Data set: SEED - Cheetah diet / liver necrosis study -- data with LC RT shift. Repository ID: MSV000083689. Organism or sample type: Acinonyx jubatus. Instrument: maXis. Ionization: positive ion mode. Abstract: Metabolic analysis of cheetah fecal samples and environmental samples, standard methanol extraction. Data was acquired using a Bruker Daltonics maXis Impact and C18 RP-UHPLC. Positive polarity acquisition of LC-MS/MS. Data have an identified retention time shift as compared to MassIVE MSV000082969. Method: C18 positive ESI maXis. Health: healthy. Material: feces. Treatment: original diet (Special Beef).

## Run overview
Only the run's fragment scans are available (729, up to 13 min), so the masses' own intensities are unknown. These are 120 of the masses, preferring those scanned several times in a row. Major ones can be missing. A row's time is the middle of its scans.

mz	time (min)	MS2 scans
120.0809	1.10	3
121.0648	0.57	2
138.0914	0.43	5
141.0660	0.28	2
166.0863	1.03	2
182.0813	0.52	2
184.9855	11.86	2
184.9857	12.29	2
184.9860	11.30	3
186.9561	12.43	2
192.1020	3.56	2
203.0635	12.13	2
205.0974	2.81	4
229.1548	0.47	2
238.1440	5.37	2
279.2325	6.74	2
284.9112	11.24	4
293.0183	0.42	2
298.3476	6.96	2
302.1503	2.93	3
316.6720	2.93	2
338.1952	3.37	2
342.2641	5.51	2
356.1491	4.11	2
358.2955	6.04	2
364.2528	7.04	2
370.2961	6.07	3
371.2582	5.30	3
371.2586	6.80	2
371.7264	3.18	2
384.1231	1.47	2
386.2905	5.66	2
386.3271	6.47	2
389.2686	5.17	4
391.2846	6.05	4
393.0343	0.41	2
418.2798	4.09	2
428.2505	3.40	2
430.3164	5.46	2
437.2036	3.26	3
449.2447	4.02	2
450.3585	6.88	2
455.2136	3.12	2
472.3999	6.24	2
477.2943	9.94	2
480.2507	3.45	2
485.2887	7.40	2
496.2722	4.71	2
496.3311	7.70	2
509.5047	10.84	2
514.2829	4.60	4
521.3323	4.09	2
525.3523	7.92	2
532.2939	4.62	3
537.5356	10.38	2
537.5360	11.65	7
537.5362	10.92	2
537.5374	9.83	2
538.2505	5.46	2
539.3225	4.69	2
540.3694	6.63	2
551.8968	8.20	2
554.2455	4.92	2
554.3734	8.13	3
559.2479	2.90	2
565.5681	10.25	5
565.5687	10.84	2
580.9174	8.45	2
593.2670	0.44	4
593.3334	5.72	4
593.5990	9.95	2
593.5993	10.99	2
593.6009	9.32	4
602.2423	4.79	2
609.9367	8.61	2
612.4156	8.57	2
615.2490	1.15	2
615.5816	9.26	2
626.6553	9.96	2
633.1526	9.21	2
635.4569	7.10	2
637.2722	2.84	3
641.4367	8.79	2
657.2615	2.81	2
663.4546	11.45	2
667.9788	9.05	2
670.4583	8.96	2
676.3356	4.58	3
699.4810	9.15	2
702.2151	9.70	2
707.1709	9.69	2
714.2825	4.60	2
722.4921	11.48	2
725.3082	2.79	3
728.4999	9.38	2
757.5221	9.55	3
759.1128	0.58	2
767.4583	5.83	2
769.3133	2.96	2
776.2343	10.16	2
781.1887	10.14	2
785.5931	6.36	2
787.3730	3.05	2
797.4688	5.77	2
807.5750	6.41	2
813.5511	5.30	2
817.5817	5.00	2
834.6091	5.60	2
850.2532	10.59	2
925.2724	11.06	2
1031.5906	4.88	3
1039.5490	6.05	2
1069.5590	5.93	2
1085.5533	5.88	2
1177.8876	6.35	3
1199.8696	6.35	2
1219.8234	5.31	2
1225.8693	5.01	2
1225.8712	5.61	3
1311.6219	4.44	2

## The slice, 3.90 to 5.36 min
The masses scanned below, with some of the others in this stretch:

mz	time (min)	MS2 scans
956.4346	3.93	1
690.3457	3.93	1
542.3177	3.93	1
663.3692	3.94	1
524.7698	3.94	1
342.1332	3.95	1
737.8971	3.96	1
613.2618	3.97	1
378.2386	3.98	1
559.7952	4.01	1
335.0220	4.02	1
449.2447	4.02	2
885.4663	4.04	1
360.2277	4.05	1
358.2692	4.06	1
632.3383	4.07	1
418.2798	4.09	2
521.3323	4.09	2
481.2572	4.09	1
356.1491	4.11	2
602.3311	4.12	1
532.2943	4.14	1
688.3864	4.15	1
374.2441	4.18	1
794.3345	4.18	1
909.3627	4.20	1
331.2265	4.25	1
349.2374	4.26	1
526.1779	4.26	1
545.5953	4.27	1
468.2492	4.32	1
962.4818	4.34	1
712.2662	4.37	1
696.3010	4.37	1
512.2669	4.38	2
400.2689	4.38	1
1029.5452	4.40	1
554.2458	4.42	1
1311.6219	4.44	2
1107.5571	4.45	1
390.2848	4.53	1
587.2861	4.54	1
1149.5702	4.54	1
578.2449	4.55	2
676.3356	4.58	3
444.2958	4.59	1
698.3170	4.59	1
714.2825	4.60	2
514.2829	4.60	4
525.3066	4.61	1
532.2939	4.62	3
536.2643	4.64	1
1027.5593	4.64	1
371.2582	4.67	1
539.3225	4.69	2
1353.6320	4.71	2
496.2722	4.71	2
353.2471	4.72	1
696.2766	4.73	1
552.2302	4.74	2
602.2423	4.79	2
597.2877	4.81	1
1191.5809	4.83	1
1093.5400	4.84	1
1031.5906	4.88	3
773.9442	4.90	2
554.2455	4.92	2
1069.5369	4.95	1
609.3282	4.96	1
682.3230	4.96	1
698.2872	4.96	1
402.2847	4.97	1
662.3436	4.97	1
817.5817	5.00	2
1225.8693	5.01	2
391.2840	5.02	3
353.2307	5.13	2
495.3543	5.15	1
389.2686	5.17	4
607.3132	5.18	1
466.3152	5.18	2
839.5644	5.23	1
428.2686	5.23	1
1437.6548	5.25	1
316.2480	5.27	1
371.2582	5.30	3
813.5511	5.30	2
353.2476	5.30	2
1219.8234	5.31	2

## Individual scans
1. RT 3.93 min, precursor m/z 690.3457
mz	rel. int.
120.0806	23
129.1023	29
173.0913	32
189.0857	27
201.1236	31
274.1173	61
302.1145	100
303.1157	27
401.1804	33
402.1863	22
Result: Best ion formula, uncertain: C32H48N7O10+. This scan alone may not settle the call.
Structure candidates for C32H47N7O10 [M+H]+, most likely first: CC(C)C(N)C(=O)NC(CC(=O)O)C(=O)N1CCCC1C(=O)NC(C(=O)NC(CC(N)=O)C(=O)NC(Cc1ccccc1)C(=O)O)C(C)C (in silico): 0.12; something else: 0.88

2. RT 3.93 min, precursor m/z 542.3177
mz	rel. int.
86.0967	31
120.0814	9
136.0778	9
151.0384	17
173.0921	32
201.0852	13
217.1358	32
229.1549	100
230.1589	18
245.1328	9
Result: Likely formula C25H43N5O8 ([M+H]+, ion C25H44N5O8+). This scan alone may not settle the call.

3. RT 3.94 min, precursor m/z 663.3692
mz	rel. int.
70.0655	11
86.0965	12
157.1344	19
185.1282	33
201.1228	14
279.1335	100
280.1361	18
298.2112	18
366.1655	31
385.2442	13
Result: Likely formula C32H50N6O9 ([M+H]+, ion C32H51N6O9+). Class: Polypeptides.

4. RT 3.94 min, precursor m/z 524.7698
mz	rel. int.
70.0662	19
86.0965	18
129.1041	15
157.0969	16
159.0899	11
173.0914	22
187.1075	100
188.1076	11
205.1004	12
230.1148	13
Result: Fragments with one fitting formula: 173.0914 C7H13N2O3+, 86.0965 C5H12N+. Commonly read as 86.0965 (leucine or isoleucine immonium), though other structures fit.

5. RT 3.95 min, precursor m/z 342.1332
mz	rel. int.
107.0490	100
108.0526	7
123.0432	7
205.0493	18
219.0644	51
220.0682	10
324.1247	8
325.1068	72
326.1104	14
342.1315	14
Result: Ion formula C19H20NO5+; adduct and structure open.

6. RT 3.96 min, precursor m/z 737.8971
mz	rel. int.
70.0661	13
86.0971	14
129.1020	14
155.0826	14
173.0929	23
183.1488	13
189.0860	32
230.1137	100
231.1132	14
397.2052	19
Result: Fragments with one fitting formula: 86.0971 C5H12N+.

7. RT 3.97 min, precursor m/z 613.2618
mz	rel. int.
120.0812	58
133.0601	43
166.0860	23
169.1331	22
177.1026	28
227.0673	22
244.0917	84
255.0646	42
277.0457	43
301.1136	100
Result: Best ion formula, uncertain: C29H37N6O9+.
Structure candidates for C29H36N6O9 [M+H]+, most likely first: CC(=O)NC(CO)C(=O)NC(CC(N)=O)C(=O)NCC(=O)NC(Cc1ccccc1)C(=O)NC(Cc1ccccc1)C(=O)O (in silico): 0.11; something else: 0.89

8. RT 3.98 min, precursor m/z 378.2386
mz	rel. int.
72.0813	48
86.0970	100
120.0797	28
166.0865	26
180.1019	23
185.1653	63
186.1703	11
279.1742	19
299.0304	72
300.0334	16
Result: Likely formula C20H31N3O4 ([M+H]+, ion C20H32N3O4+). This scan alone may not settle the call.
Structure candidates for C20H31N3O4 [M+H]+, most likely first: Phe-Val-Ile, CCC(C)C(NC(=O)C(NC(=O)C(N)Cc1ccccc1)C(C)C)C(=O)O: 0.05; Phe-Leu-Val, CC(C)CC(NC(=O)C(N)Cc1ccccc1)C(=O)NC(C(=O)O)C(C)C: 0.04; Phe-Ile-Val, CCC(C)C(NC(=O)C(N)Cc1ccccc1)C(=O)NC(C(=O)O)C(C)C: 0.04; something else: 0.87

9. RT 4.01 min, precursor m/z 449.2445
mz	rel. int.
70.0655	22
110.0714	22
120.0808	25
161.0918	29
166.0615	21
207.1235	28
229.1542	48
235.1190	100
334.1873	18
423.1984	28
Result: Reads as magnesium adduct ion (MgC17H37N4O8+).

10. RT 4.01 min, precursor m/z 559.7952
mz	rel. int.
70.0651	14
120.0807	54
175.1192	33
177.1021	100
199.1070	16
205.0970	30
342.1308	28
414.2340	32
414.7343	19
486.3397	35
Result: Fragments with one fitting formula: 120.0807 C8H10N+, 70.0651 C4H8N+. Commonly read as 120.0807 (phenylalanine immonium), though other structures fit.

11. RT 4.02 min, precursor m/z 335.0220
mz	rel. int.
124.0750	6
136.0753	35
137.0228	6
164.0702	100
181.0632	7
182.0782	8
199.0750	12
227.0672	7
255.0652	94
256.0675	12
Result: Precursor loses SO3 to 255.0652. Peaks explained: 255.0652 C15H11O4+, 199.0750 C13H11O2+, 137.0228 C7H5O3+. Likely formula C15H10O7S ([M+H]+, ion C15H11O7S+). Much of the strong signal is not assigned to this ion.

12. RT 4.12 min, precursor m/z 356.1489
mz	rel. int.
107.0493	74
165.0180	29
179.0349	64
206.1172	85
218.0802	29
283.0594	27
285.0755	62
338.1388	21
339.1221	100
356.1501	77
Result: Peaks explained: 339.1221 C20H19O5+, 206.1172 C12H16NO2+, 179.0349 C9H7O4+, 107.0493 C7H7O+. Ion formula C20H22NO5+; adduct and structure open.

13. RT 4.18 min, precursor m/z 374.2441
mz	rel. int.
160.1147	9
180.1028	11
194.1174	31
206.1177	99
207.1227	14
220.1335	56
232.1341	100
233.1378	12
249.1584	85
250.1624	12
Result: Best ion formula, uncertain: C21H32N3O3+. This ion alone may not settle the call.

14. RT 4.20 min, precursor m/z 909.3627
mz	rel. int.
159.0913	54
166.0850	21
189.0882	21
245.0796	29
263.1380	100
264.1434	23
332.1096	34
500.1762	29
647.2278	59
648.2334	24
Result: Fragments with one fitting formula: 159.0913 C10H11N2+. Commonly read as 159.0913 (tryptophan immonium), though other structures fit.

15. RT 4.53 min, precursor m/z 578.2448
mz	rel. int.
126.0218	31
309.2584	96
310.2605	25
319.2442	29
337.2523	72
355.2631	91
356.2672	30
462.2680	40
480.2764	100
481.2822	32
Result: Likely formula C26H43NO9S2 ([M+H]+, ion C26H44NO9S2+). Class: Steroids and steroid derivatives.
Structure candidates for C26H43NO9S2 [M+H]+, most likely first: CC(CCC(=O)NCCS(=O)(=O)O)C1CCC2C3CCC4CC(OS(=O)(=O)O)CCC4(C)C3CC(=O)C12C (in silico): 0.15; something else: 0.85

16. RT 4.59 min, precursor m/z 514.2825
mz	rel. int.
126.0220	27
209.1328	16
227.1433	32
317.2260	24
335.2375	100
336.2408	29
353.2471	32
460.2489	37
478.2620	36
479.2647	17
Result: Ion formula C26H44NO7S+; adduct and structure open. Class: Steroids and steroid derivatives.

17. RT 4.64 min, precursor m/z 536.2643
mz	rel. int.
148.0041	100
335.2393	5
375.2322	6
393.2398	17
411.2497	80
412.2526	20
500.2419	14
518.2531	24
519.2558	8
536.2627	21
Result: Ion formula C26H43NNaO7S+; adduct and structure open. Class: Steroids and steroid derivatives.

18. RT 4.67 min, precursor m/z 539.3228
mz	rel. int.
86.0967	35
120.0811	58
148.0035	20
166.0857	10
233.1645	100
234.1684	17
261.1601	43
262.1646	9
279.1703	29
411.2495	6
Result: Likely formula C30H42N4O5 ([M+H]+, ion C30H43N4O5+). Class: Polypeptides.

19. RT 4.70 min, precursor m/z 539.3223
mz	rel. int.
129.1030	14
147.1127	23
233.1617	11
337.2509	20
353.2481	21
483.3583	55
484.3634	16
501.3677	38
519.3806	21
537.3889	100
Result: Ion formula C30H43N4O5+; adduct and structure open. This scan alone may not settle the call. Much of the strong signal is not assigned to this ion.

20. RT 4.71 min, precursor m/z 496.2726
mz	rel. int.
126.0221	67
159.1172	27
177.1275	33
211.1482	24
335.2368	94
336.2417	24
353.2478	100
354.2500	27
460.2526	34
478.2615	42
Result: Likely formula C26H41NO6S ([M+H]+, ion C26H42NO6S+). Class: Steroids and steroid derivatives.
Structure candidates for C26H41NO6S [M+H]+, most likely first: CC(CCC(=O)NCCS(=O)(=O)O)C1CCC2C3CCC4CC(=O)CCC4(C)C3=CC(O)C12C (in silico): 0.10; CC(CCC(=O)NCCS(=O)(=O)O)C1CCC2C3C(=O)C=C4CC(O)CCC4(C)C3CCC12C (in silico): 0.04; CC(CCC(=O)NCCS(=O)(=O)O)C1CCC2C3=C(C(=O)CC21C)C1(C)CCC(O)CC1CC3 (in silico): 0.04; something else: 0.82

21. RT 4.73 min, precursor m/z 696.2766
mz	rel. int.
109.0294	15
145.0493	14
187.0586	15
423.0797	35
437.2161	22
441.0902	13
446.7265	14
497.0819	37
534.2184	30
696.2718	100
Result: Unknown.

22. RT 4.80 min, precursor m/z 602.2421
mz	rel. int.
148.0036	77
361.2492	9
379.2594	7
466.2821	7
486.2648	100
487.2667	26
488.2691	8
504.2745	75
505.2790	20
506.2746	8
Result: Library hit: CC(CCC(=O)NCCS(=O)(=O)O)C1CCC2C3CCC4CC(OS(=O)(=O)O)CCC4(C)C3CC(O)C12C; C26H45NO9S2; [M+Na]+. Alternative with the same formula: CC(CCC(=O)NCCS(=O)(=O)O)C1CCC2C3C(O)CC4CC(OS(=O)(=O)O)CCC4(C)C3CCC12C.

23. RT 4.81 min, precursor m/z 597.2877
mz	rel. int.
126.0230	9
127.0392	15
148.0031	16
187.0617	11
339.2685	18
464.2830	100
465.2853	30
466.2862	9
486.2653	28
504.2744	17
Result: Appears at about the same time as scan 22, and together they fit one molecule, C26H45NO9S2, as [M+Na]+ there and [M+NH4]+ here. Going by this scan only: [M+NH4]+ of C26H45NO9S2; probably taurodeoxycholic acid 3-sulfate, CC(CCC(=O)NCCS(=O)(=O)O)C1CCC2C3CCC4CC(OS(=O)(=O)O)CCC4(C)C3CC(O)C12C or a near isomer. Class: Steroids and steroid derivatives.
Structure candidates for C26H45NO9S2 [M+NH4]+, most likely first: taurodeoxycholic acid 3-sulfate, CC(CCC(=O)NCCS(=O)(=O)O)C1CCC2C3CCC4CC(OS(=O)(=O)O)CCC4(C)C3CC(O)C12C: 0.45; Taurochenodeoxycholic acid 3-sulfate, CC(CCC(=O)NCCS(=O)(=O)O)C1CCC2C3C(O)CC4CC(OS(=O)(=O)O)CCC4(C)C3CCC12C: 0.21; Taurochenodeoxycholic acid 7-sulfate, CC(CCC(=O)NCCS(=O)(=O)O)C1CCC2C3C(OS(=O)(=O)O)CC4CC(O)CCC4(C)C3CCC12C: 0.04; something else: 0.30

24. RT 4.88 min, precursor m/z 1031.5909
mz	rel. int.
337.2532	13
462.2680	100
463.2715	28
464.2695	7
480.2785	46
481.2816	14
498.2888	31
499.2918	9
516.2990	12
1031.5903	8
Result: Ion formula C52H91N2O14S2+; adduct and structure open. Class: Steroids and steroid derivatives.

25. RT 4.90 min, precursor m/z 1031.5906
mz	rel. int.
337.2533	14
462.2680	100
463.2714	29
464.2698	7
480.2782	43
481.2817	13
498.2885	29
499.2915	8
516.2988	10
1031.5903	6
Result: Ion formula C52H91N2O14S2+; adduct and structure open. Class: Steroids and steroid derivatives.

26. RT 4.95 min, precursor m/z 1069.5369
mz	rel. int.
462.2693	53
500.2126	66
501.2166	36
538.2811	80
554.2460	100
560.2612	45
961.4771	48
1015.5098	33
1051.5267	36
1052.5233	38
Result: Precursor loses H2O to 1051.5267, 3 H2O to 1015.5098.

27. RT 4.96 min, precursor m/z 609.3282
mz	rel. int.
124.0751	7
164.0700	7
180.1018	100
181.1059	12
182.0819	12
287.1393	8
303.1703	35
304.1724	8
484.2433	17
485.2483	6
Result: Likely formula C33H44N4O7 ([M+H]+, ion C33H45N4O7+). Class: Tetrapyrroles and derivatives.

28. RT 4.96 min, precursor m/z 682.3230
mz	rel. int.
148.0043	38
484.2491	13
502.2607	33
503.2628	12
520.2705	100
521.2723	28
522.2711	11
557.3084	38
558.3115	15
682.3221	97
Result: Precursor loses C6H10O5 to 520.2705, C6H12O6 to 502.2607. Likely formula C32H53NO11S ([M+Na]+, ion C32H53NNaO11S+). Class: Steroids and steroid derivatives.
Structure candidates for C32H53NO11S [M+Na]+, most likely first: CC(CCC(=O)NCCS(=O)(=O)O)C1CCC2C3C(=O)CC4CC(OC5OC(CO)C(O)C(O)C5O)CCC4(C)C3CCC12C (in silico): 0.14; CC(CCC(=O)NCCS(=O)(=O)O)C1CCC2C3C(OC4OC(CO)C(O)C(O)C4O)CC4CC(=O)CCC4(C)C3CCC12C (in silico): 0.04; something else: 0.82

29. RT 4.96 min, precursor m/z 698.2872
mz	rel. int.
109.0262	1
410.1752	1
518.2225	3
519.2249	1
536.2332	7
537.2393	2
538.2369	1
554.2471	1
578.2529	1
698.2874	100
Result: Precursor loses C6H10O5 to 536.2332, C6H12O6 to 518.2225.

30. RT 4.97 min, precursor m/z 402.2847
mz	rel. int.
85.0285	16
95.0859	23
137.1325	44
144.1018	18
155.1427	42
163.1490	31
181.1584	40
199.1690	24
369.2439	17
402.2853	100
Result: Assigned product ions: 155.1427 C10H19O+, 137.1325 C10H17+. Likely formula C21H39NO6 ([M+H]+, ion C21H40NO6+).

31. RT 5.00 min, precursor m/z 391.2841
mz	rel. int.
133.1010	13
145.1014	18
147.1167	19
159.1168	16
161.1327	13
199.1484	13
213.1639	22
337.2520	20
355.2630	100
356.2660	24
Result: Fragments: 355.2630 C24H35O2+, 337.2520 C24H33O+, 213.1639 C16H21+, 159.1168 C12H15+, 147.1167 C11H15+, 145.1014 C11H13+. Ion formula C24H39O4+; adduct and structure open. Class: Steroids and steroid derivatives.

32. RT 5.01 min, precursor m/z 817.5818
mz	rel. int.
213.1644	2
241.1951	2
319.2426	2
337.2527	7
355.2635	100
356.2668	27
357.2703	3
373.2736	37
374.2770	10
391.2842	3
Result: Fragment formulas: 373.2736 C24H37O3+, 355.2635 C24H35O2+, 337.2527 C24H33O+. Ion formula C48H81O10+; adduct and structure open. Class: Steroids and steroid derivatives.

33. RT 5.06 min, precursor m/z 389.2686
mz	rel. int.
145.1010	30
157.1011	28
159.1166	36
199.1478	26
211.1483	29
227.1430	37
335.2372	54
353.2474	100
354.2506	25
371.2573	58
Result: Fragment formulas: 371.2573 C24H35O3+, 353.2474 C24H33O2+. Ion formula C24H37O4+; adduct and structure open. Class: Steroids and steroid derivatives.
Structure candidates, most likely first: 3-Dehydrocholic acid, CC(CCC(=O)O)C1CCC2C3C(O)CC4CC(=O)CCC4(C)C3CC(O)C12C as [M+H-H2O]+: 0.27; 3,12-Diketocholanic acid, CC(CCC(=O)O)C1CCC2C3CCC4CC(=O)CCC4(C)C3CC(=O)C12C as [M+H]+: 0.09; 2b-Hydroxycholate, CC(CCC(=O)O)C1CCC2C3C(O)CC4CC(O)C(O)CC4(C)C3CC(O)C12C as [M+H-2H2O]+: 0.06; CC(CCC(=O)O)C1CCC2C3CCC4CC(O)CC(=O)C4(C)C3CC(O)C12C as [M+H-H2O]+: 0.05; something else: 0.53

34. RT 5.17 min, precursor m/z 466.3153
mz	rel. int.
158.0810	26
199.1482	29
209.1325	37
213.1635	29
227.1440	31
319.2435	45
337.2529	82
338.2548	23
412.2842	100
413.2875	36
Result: Tentative: glycocholic acid (C26H43NO6, [M+H]+), CC(CCC(=O)NCC(=O)O)C1CCC2C3C(O)CC4CC(O)CCC4(C)C3CC(O)C12C, or a close isomer. Ambiguous: glycohyocholic acid (CC(CCC(=O)NCC(=O)O)C1CCC2C3C(O)C(O)C4CC(O)CCC4(C)C3CCC12C) fits too. Class: Lipids and lipid-like molecules > Steroids and steroid derivatives.

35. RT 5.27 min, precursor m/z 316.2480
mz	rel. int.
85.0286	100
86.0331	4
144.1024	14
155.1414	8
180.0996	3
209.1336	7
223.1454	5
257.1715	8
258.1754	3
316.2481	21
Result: Ion formula C17H34NO4+; adduct and structure open. Class: Fatty Acyls. This scan alone may not settle the call.

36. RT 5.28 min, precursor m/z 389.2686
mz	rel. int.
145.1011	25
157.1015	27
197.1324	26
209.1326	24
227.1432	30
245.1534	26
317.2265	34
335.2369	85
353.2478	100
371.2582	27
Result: Ion formula C24H37O4+; adduct and structure open. Class: Steroids and steroid derivatives.

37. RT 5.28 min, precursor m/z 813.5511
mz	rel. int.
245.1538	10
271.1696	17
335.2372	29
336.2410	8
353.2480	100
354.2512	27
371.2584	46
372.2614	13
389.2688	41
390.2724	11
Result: Ion formula C48H77O10+; adduct and structure open. Class: Steroids and steroid derivatives.

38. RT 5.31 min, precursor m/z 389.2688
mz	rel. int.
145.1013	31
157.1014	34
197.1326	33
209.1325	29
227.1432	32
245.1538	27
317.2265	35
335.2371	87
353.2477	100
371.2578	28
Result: Assigned ions: 353.2477 C24H33O2+, 335.2371 C24H31O+, 317.2265 C24H29+, 157.1014 C12H13+. Ion formula C24H37O4+; adduct and structure open. Class: Steroids and steroid derivatives.

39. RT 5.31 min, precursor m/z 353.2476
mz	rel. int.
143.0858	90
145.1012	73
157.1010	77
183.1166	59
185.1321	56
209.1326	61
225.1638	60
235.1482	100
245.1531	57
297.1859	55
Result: Fragment formulas: 235.1482 C18H19+, 157.1010 C12H13+, 143.0858 C11H11+. Ion formula C24H33O2+; adduct and structure open. Class: Steroids and steroid derivatives. Possibly formed in the source.

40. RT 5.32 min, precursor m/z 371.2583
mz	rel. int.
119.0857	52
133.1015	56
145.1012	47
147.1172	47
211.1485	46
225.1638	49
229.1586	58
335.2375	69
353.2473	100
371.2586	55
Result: Ion formula C24H35O3+; adduct and structure open. Class: Steroids and steroid derivatives. Possibly formed in the source.

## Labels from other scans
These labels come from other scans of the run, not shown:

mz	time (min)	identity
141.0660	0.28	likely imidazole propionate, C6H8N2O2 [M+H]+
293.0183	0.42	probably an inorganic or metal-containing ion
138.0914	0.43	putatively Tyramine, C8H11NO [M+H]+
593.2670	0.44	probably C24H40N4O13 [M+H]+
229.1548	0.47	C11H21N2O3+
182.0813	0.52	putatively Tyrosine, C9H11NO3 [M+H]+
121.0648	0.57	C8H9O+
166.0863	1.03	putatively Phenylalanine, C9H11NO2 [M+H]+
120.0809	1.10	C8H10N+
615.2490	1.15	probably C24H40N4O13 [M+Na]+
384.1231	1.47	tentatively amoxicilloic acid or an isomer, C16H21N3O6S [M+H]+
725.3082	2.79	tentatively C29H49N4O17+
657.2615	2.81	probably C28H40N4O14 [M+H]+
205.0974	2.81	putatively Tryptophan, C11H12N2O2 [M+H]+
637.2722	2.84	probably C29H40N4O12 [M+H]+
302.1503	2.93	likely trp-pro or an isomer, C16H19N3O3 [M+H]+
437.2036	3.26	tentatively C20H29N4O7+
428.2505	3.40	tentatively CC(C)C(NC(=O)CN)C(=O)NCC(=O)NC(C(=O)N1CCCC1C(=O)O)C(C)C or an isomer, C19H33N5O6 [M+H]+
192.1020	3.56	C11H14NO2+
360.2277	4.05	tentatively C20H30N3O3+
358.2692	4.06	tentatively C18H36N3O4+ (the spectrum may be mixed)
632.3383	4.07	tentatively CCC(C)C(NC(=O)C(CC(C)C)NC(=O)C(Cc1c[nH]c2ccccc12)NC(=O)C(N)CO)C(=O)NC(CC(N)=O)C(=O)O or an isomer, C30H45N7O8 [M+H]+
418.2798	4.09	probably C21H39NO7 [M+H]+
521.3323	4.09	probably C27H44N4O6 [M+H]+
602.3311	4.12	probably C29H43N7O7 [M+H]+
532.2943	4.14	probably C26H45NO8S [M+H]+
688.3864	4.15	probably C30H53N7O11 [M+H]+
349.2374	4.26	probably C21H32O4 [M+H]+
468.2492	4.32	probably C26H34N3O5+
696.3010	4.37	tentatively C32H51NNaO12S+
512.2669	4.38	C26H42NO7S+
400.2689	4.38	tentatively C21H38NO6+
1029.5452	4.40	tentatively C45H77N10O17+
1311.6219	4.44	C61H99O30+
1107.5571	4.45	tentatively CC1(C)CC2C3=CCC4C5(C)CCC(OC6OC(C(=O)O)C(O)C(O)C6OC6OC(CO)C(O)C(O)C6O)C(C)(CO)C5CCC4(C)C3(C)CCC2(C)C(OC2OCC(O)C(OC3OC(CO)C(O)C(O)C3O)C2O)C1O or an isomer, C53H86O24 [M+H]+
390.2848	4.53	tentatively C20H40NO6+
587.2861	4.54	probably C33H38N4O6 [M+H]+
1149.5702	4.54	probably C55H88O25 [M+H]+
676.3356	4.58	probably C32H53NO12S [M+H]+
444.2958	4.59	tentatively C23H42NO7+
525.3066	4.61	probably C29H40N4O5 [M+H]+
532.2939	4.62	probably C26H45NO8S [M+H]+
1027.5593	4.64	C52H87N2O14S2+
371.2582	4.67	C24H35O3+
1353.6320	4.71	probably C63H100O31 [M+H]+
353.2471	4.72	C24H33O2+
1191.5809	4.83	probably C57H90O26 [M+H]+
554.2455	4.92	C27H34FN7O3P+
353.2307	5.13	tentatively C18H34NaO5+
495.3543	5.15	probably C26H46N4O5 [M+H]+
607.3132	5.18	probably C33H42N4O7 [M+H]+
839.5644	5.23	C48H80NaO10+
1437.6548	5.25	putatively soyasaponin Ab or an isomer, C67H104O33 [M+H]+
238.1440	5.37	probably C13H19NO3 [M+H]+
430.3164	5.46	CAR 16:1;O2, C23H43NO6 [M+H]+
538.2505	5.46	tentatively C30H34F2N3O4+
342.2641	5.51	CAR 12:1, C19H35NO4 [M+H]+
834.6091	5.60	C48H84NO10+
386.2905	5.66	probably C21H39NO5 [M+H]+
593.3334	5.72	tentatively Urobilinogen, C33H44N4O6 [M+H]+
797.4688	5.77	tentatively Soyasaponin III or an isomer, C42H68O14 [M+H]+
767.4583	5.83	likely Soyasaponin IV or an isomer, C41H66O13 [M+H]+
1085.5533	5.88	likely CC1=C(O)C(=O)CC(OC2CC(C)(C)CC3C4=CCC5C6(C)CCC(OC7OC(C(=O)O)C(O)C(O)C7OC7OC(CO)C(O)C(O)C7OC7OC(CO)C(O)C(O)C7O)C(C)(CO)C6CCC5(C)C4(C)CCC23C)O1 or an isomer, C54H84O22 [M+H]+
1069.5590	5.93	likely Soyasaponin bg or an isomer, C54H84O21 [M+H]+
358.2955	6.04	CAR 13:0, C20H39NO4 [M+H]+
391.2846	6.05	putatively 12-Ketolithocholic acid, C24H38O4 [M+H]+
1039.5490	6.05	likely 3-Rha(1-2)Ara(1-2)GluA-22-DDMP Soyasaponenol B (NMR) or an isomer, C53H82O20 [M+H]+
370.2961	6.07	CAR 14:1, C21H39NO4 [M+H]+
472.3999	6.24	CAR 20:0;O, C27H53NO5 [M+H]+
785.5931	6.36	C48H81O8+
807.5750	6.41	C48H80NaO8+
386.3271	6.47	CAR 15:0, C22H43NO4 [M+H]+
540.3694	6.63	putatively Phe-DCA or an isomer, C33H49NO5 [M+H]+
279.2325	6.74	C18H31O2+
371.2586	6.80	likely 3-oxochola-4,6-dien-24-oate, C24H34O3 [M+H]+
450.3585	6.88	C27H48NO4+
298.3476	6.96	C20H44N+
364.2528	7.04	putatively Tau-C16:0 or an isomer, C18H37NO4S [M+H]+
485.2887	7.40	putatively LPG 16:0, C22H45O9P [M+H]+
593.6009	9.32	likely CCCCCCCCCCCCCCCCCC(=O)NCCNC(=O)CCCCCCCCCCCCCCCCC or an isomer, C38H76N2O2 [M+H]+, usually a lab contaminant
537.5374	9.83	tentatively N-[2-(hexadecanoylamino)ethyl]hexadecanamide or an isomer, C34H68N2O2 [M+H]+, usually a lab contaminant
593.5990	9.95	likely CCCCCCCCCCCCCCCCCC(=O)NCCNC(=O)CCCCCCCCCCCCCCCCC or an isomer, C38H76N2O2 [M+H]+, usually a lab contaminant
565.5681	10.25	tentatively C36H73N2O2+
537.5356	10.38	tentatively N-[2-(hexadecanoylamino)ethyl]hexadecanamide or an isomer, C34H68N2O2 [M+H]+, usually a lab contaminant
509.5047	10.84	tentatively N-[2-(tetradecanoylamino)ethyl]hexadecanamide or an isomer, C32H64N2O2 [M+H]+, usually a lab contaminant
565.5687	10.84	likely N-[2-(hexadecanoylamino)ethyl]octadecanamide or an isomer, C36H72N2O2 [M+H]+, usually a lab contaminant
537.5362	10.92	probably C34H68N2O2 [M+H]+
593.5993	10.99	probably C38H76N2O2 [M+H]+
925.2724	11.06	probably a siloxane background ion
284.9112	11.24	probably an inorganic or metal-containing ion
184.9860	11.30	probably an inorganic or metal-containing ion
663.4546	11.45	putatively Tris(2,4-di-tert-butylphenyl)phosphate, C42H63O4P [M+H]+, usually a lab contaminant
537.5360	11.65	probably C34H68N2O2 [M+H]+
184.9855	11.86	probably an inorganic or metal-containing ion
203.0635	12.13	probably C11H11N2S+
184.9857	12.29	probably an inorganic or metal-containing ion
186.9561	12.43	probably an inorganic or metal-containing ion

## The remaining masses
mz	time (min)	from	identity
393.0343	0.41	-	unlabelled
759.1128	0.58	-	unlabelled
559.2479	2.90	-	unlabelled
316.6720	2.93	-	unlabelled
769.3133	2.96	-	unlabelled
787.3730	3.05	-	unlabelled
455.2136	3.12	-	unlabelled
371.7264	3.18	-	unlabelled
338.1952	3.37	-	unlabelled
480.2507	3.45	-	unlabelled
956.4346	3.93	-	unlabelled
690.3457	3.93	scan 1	tentatively C32H48N7O10+
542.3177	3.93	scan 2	probably C25H43N5O8 [M+H]+
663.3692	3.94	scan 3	probably C32H50N6O9 [M+H]+
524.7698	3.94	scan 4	unlabelled
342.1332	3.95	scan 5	C19H20NO5+
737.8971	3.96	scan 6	unlabelled
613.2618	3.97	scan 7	tentatively C29H37N6O9+
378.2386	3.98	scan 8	probably C20H31N3O4 [M+H]+
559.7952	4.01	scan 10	unlabelled
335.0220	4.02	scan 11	probably C15H10O7S [M+H]+ (the spectrum may be mixed)
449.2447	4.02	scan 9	probably a magnesium adduct ion
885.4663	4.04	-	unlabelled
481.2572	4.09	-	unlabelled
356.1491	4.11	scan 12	C20H22NO5+
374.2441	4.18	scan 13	tentatively C21H32N3O3+
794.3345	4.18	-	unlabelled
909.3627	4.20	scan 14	unlabelled
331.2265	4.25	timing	probably [M+H-H2O]+ of the molecule that gives 349.2374 (C21H32O4)
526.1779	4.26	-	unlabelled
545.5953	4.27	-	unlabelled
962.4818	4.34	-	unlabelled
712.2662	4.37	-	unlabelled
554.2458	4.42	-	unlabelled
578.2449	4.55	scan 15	probably C26H43NO9S2 [M+H]+
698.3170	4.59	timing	probably [M+Na]+ of the molecule that gives 676.3356 (C32H53NO12S)
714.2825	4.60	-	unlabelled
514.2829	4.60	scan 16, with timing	probably [M+H-H2O]+ of the molecule that gives 532.2939 (C26H45NO8S)
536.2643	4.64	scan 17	C26H43NNaO7S+
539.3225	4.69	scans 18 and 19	probably C30H42N4O5 [M+H]+
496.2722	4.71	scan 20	probably C26H41NO6S [M+H]+
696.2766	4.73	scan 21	unlabelled
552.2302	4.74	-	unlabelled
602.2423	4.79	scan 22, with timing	putatively CC(CCC(=O)NCCS(=O)(=O)O)C1CCC2C3CCC4CC(OS(=O)(=O)O)CCC4(C)C3CC(O)C12C or an isomer, C26H45NO9S2 [M+Na]+, though it may just be [M+Na]+ of the molecule that gives 597.2877 (likely taurodeoxycholic acid 3-sulfate or an isomer)
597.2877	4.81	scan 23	likely taurodeoxycholic acid 3-sulfate or an isomer, C26H45NO9S2 [M+NH4]+
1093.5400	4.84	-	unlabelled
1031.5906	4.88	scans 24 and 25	C52H91N2O14S2+
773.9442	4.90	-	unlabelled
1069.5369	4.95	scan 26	unlabelled
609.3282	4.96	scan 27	probably C33H44N4O7 [M+H]+
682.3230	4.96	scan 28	probably C32H53NO11S [M+Na]+
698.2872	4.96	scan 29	unlabelled
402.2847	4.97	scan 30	probably C21H39NO6 [M+H]+
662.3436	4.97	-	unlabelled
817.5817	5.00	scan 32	C48H81O10+
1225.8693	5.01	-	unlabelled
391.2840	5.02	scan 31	C24H39O4+
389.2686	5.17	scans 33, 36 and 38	C24H37O4+
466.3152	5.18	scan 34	tentatively glycocholic acid or an isomer, C26H43NO6 [M+H]+
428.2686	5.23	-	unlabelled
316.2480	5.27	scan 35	probably C17H34NO4+
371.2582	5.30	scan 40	C24H35O3+
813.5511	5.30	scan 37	C48H77O10+
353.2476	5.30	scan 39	C24H33O2+
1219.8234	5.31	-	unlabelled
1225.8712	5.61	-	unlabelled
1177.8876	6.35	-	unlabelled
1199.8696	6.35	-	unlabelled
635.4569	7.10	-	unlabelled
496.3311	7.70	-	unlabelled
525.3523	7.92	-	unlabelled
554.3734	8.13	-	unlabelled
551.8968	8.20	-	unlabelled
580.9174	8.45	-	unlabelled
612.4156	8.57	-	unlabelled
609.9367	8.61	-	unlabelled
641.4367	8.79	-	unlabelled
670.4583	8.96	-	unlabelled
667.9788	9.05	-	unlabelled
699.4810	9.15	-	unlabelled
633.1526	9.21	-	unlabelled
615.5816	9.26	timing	probably [M+Na]+ of the molecule that gives 593.6009 (C38H76N2O2), usually a lab contaminant
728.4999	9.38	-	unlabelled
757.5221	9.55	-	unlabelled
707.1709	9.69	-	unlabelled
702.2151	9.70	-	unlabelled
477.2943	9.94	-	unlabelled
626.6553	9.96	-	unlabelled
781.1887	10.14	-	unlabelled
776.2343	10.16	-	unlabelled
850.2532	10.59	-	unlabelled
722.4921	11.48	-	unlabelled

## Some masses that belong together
- At 4.26 min, 2 masses probably come from one molecule, C21H32O4: 349.2374 [M+H]+ and 331.2265 [M+H-H2O]+.
- At 4.58 min, 2 masses probably come from one molecule, C32H53NO12S: 676.3356 [M+H]+ and 698.3170 [M+Na]+.
- At 4.62 min, 2 masses probably come from one molecule, C26H45NO8S: 532.2939 [M+H]+ and 514.2829 [M+H-H2O]+.
- At 9.32 min, 2 masses probably come from one molecule, likely CCCCCCCCCCCCCCCCCC(=O)NCCNC(=O)CCCCCCCCCCCCCCCCC or an isomer (C38H76N2O2), usually a lab contaminant: 593.6009 [M+H]+ and 615.5816 [M+Na]+.